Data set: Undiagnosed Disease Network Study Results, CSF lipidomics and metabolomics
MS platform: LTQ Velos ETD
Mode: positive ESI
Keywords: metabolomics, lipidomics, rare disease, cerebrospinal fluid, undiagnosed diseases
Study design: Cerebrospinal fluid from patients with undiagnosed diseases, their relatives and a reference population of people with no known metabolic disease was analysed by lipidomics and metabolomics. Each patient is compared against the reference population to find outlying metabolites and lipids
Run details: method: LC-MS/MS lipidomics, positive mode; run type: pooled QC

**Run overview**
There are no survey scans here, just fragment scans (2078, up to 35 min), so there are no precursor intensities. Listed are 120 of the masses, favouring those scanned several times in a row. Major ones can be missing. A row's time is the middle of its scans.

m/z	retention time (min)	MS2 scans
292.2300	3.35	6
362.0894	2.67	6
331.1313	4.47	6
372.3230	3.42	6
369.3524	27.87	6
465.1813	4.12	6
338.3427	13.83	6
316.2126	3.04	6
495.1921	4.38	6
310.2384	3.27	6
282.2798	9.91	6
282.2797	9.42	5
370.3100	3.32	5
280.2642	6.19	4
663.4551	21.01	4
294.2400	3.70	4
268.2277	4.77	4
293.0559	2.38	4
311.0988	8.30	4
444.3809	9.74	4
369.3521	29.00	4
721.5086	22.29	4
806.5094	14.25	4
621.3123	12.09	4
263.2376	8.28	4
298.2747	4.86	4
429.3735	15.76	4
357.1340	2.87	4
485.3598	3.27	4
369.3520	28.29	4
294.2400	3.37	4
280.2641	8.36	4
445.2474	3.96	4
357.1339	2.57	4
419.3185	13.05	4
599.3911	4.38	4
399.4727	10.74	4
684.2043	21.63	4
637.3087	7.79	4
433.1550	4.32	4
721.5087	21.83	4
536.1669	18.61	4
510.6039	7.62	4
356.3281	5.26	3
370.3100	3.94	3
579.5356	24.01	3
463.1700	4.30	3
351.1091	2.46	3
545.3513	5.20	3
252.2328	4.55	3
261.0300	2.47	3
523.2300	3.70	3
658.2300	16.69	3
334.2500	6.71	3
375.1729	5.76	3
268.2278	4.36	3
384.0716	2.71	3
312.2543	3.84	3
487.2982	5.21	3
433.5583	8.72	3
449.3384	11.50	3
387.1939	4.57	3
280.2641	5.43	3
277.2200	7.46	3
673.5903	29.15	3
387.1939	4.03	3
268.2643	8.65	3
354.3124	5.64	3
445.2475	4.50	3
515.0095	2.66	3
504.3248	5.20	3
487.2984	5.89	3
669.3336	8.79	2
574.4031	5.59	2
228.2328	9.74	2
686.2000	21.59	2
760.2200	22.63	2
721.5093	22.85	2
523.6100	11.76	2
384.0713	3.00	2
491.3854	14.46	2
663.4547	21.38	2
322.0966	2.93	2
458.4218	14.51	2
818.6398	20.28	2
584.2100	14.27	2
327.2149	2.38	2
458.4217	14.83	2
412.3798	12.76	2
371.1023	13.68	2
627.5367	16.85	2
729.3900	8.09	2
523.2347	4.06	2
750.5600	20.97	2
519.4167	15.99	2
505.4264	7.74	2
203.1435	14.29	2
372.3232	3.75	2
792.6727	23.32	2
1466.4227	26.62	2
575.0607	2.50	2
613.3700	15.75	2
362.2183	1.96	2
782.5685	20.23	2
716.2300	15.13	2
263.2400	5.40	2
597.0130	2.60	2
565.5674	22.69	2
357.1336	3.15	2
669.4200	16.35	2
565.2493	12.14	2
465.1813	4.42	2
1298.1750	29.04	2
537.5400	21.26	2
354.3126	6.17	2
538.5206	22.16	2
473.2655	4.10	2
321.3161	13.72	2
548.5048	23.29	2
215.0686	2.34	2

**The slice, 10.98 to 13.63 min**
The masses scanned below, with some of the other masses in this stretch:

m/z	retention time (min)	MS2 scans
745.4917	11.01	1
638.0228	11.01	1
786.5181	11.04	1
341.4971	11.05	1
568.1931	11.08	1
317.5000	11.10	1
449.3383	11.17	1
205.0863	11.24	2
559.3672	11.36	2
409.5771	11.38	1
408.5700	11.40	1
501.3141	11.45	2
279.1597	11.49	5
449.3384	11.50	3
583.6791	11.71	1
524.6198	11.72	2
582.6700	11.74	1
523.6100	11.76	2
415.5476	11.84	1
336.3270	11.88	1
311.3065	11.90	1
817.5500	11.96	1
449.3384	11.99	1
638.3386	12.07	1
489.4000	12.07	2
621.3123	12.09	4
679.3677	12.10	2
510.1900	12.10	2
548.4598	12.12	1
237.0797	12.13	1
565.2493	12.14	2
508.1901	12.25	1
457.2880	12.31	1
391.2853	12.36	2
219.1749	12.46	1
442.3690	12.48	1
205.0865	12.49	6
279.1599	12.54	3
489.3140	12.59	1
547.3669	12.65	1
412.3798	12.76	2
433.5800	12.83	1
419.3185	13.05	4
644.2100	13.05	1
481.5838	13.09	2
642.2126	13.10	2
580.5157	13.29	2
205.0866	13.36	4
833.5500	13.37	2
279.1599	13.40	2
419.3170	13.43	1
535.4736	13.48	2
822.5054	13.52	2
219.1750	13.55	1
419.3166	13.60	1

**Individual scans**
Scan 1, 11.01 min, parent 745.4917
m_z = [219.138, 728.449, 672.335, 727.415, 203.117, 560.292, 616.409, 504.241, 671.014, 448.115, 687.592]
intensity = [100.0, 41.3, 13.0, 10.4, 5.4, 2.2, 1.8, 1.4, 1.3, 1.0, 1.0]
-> C44H65N4O6+; most likely C44H61N3O6 as [M+NH4]+. No structure assigned. This ion alone may not settle the call.
Peak formulas, by exact mass: 219.138: C14H19O2+ | 203.117: C12H15N2O+

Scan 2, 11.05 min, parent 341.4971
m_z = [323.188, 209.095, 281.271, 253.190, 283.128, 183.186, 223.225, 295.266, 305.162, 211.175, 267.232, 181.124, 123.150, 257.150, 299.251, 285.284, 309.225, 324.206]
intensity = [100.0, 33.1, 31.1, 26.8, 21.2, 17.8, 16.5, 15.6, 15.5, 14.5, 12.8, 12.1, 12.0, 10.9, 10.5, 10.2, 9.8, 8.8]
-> No confident formula. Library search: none.

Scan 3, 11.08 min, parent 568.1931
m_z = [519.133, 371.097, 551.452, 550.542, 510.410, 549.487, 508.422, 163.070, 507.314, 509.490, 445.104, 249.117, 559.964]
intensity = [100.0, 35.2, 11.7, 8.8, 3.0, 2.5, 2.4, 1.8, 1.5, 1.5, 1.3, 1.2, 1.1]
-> Reads as siloxane background ion. This scan alone may not settle the call.

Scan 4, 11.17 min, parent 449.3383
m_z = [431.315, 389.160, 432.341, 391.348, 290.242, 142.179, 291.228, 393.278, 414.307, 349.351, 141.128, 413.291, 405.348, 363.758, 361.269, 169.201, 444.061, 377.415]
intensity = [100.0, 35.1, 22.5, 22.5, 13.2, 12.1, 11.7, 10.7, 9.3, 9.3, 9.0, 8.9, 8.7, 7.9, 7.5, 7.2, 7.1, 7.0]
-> Tentative composition C26H45N2O4+. This scan alone may not settle the call.

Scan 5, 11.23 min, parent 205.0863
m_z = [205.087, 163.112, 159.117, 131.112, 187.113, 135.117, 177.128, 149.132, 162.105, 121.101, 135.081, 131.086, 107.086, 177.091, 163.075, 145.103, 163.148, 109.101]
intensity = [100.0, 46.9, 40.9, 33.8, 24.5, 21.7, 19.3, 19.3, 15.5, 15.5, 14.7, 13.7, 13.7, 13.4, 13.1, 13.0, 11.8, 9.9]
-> Tentative composition C12H13O3+. This scan alone may not settle the call.

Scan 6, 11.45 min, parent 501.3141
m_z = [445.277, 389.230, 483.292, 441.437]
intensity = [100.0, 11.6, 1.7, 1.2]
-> Tentative composition C30H46O4P+. This scan alone may not settle the call. Much of the strong signal is not assigned to this ion.

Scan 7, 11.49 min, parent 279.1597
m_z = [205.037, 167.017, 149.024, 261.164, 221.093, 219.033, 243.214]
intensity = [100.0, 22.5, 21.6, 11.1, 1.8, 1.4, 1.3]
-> Tentative composition C16H23O4+. Much of the strong signal is not assigned to this ion.

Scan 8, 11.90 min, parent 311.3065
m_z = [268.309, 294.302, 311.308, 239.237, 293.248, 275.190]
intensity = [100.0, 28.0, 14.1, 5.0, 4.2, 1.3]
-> The ion is C19H39N2O+. This scan alone may not settle the call. Much of the strong signal is not assigned to this ion.

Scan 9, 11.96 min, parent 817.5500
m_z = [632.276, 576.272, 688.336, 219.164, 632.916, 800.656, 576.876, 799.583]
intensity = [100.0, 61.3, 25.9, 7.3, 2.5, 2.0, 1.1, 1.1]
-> Tentative composition C48H73N4O7+. This scan alone may not settle the call. Much of the strong signal is not assigned to this ion.

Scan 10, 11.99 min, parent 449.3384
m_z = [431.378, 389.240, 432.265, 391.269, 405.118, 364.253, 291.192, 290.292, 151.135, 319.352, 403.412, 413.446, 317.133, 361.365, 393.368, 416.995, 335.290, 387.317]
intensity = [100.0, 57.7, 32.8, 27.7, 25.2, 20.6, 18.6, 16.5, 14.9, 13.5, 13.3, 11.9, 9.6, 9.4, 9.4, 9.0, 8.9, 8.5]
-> Tentative composition C26H45N2O4+. This scan alone may not settle the call.

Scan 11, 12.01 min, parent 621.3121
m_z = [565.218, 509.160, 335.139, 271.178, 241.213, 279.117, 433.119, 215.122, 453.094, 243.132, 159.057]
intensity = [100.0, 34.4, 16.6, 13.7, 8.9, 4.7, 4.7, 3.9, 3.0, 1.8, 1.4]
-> The ion is C33H51O7P2+. This scan alone may not settle the call. Much of the strong signal is not assigned to this ion.

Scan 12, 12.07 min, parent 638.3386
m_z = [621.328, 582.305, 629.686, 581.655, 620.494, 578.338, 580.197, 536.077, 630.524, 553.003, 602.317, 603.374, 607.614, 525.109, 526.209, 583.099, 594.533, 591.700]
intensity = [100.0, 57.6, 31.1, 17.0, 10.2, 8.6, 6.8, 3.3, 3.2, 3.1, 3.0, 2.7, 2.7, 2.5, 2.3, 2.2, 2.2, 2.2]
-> Tentative composition C33H54NO7P2+. This ion alone may not settle the call. Much of the strong signal is not assigned to this ion.

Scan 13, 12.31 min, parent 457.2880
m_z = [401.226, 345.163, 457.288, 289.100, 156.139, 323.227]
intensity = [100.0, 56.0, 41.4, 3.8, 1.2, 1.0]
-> C28H42O3P+; most likely C28H41O3P as [M+H]+. No structure assigned.
Peak formulas, by exact mass: 457.288: C28H42O3P+ (precursor) | 401.226: C24H34O3P+ (loss of C4H8) | 345.163: C20H26O3P+
Structure candidates for C28H41O3P [M+H]+, most likely first: CC(C)(C)c1cc(C(C)(C)C)c2op(O)oc3c(C(C)(C)C)cc(C(C)(C)C)cc3c2c1: 0.27 | none of these: 0.73

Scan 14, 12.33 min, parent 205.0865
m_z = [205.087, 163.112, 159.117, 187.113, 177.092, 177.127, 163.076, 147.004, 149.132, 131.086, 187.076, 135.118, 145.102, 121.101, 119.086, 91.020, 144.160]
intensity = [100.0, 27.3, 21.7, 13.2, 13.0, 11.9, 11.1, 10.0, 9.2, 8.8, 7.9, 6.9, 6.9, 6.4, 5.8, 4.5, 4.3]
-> Tentative composition C12H13O3+. This scan alone may not settle the call.

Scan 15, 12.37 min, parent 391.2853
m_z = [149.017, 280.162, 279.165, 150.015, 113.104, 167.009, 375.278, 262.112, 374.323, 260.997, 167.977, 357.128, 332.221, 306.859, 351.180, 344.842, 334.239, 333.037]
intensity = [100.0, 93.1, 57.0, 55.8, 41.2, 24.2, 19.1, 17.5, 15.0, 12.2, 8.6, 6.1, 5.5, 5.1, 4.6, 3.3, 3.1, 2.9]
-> Tentative composition C24H39O4+. Much of the strong signal is not assigned to this ion.

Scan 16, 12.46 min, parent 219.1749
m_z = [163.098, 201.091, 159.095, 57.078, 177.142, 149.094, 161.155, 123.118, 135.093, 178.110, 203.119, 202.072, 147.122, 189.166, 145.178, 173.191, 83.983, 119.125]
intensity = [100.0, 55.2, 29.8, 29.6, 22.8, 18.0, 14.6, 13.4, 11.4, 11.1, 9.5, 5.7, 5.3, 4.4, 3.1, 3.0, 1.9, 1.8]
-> Tentative composition C15H23O+. This scan alone may not settle the call.

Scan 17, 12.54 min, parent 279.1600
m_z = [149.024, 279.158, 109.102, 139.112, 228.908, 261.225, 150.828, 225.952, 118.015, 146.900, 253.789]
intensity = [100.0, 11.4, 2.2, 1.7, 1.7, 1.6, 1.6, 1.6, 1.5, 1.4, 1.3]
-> Tentatively Dibutyl phthalate, CCCCOC(=O)c1ccccc1C(=O)OCCCC or a related isomer (C16H22O4, [M+H]+). Likely class: Benzene and substituted derivatives.
Peak formulas, by exact mass: 279.158: C16H23O4+ (precursor) | 149.024: C8H5O3+

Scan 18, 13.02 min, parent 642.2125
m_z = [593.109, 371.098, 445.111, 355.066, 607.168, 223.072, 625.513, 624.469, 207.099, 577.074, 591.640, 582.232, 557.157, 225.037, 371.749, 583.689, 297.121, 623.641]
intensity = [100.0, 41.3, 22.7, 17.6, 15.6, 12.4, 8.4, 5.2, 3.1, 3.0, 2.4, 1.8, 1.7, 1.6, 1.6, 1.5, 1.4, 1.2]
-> Reads as siloxane background ion. This scan alone may not settle the call.

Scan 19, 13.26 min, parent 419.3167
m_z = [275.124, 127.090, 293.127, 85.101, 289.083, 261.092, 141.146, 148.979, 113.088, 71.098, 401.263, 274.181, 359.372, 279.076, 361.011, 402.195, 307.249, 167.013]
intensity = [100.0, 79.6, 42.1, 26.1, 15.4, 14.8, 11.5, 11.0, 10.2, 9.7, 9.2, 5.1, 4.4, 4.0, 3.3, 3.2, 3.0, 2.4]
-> Tentative composition C26H43O4+. This scan alone may not settle the call. Much of the strong signal is not assigned to this ion.

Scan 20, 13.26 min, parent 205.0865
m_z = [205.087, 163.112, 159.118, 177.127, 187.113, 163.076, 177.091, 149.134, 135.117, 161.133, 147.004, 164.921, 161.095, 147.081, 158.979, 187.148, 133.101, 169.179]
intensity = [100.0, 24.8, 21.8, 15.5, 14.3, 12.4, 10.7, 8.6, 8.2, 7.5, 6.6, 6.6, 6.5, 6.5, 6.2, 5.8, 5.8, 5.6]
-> Tentative composition C12H13O3+. This scan alone may not settle the call.

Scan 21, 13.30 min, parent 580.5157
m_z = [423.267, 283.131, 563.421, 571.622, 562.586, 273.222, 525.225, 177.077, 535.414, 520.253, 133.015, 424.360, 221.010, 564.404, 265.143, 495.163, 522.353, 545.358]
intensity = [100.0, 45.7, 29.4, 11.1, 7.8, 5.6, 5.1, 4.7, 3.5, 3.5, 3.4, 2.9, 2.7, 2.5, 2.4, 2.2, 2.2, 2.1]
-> Tentative composition C32H70NO7+. This scan alone may not settle the call. Much of the strong signal is not assigned to this ion.

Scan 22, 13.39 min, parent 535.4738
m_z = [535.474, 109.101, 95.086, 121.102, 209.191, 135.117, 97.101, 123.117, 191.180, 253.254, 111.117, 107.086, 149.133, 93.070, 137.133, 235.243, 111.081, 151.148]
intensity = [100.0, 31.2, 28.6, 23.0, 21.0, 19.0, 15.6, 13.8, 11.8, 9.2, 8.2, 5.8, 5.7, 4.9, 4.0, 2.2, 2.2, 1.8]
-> Tentative composition C34H63O4+.
Peak formulas, by exact mass: 535.474: C34H63O4+ (precursor) | 253.254: C17H33O+ | 235.243: C17H31+ | 209.191: C14H25O+ | 191.180: C14H23+ | 151.148: C11H19+ | 149.133: C11H17+ | 137.133: C10H17+ | 135.117: C10H15+ | 123.117: C9H15+ | 121.102: C9H13+ | 111.117: C8H15+ | 111.081: C7H11O+ | 109.101: C8H13+ | 107.086: C8H11+ | 97.101: C7H13+ | 95.086: C7H11+ | 93.070: C7H9+

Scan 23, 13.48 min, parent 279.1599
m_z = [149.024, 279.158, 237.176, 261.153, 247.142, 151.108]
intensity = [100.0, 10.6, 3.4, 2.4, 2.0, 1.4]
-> C16H23O4+; most likely C16H22O4 as [M+H]+. No structure assigned.
Peak formulas, by exact mass: 279.158: C16H23O4+ (precursor) | 149.024: C8H5O3+

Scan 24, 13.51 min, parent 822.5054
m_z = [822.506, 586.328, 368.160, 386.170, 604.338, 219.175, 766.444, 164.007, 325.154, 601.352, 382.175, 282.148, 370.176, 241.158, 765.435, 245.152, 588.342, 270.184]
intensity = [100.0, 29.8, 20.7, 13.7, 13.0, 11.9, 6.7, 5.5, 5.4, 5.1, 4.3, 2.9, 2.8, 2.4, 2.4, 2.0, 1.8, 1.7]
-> C48H69N3NaO7+; most likely C48H69N3O7 as [M+Na]+. No structure assigned.
Peak formulas, by exact mass: 822.506: C48H69N3NaO7+ (precursor) | 766.444: C44H61N3NaO7+ (loss of C4H8) | 219.175: C15H23O+ | 164.007: C4H3N3NaO3+
Structure candidates for C48H69N3O7 [M+Na]+, most likely first: CC(C)(C)c1cc(Cn2c(=O)n(Cc3cc(C(C)(C)C)c(O)c(C(C)(C)C)c3)c(=O)n(Cc3cc(C(C)(C)C)c(O)c(C(C)(C)CO)c3)c2=O)cc(C(C)(C)C)c1O (in silico): 0.07 | CC(C)(C)c1cc(Cn2c(=O)n(Cc3cc(C(C)(C)C)c(O)c(C(C)(C)C)c3)c(=O)n(C(O)c3cc(C(C)(C)C)c(O)c(C(C)(C)C)c3)c2=O)cc(C(C)(C)C)c1O (in silico): 0.04 | CC(C)(C)c1cc(Cn2c(=O)n(Cc3cc(C(C)(C)C)c(O)c(C(C)(C)C)c3)c(=O)n(Cc3cc(C(C)(C)C)c(O)c(C(C)(C)C)c3O)c2=O)cc(C(C)(C)C)c1O (in silico): 0.04 | none of these: 0.85

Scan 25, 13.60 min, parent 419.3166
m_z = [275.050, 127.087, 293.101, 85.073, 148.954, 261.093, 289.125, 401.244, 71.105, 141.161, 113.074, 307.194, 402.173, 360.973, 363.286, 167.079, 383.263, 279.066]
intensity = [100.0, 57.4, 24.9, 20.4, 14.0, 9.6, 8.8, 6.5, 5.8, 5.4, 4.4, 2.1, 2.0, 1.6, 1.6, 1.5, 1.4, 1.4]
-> Tentative composition C26H43O4+. This scan alone may not settle the call. Much of the strong signal is not assigned to this ion.

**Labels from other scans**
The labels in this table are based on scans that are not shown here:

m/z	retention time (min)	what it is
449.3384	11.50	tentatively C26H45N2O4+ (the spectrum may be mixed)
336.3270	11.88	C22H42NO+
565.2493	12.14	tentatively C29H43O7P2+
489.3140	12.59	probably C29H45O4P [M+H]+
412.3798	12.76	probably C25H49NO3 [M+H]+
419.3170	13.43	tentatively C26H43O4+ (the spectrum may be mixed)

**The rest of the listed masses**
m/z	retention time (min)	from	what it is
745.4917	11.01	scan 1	probably C44H61N3O6 [M+NH4]+
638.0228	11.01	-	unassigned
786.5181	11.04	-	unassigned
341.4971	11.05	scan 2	unassigned
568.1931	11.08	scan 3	probably a siloxane background ion
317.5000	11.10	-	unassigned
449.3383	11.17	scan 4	tentatively C26H45N2O4+
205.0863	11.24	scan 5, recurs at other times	tentatively C12H13O3+ (perhaps background, or a peak's tail)
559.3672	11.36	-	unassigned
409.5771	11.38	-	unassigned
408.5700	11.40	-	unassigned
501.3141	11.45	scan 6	tentatively C30H46O4P+ (the spectrum may be mixed)
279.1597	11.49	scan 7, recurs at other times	tentatively C16H23O4+ (the spectrum may be mixed) (perhaps background, or a peak's tail)
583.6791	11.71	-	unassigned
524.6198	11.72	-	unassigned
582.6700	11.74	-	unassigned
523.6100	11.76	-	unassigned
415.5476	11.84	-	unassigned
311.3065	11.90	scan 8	probably C19H39N2O+ (the spectrum may be mixed)
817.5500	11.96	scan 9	tentatively C48H73N4O7+ (the spectrum may be mixed)
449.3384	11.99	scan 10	tentatively C26H45N2O4+
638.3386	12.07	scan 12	tentatively C33H54NO7P2+ (the spectrum may be mixed)
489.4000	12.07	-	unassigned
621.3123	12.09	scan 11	probably C33H51O7P2+ (the spectrum may be mixed)
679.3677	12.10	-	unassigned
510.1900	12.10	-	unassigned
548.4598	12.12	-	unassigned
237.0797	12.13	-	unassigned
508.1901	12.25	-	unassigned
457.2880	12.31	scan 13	probably C28H41O3P [M+H]+
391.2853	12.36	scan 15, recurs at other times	tentatively C24H39O4+ (the spectrum may be mixed) (perhaps background, or a peak's tail)
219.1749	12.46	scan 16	tentatively C15H23O+
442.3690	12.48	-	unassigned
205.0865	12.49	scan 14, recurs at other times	tentatively C12H13O3+ (perhaps background, or a peak's tail)
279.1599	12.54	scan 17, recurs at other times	tentatively Dibutyl phthalate or an isomer, C16H22O4 [M+H]+, usually a lab contaminant (perhaps background, or a peak's tail)
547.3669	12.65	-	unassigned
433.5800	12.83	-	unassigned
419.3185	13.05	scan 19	tentatively C26H43O4+ (the spectrum may be mixed)
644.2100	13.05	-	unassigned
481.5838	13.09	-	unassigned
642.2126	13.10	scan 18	probably a siloxane background ion
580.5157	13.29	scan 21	tentatively C32H70NO7+ (the spectrum may be mixed)
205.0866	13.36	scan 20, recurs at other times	tentatively C12H13O3+ (perhaps background, or a peak's tail)
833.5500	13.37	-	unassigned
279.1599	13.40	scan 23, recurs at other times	probably C16H22O4 [M+H]+ (perhaps background, or a peak's tail)
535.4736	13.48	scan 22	tentatively C34H63O4+
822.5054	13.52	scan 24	probably C48H69N3O7 [M+Na]+
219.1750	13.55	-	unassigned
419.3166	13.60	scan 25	tentatively C26H43O4+ (the spectrum may be mixed)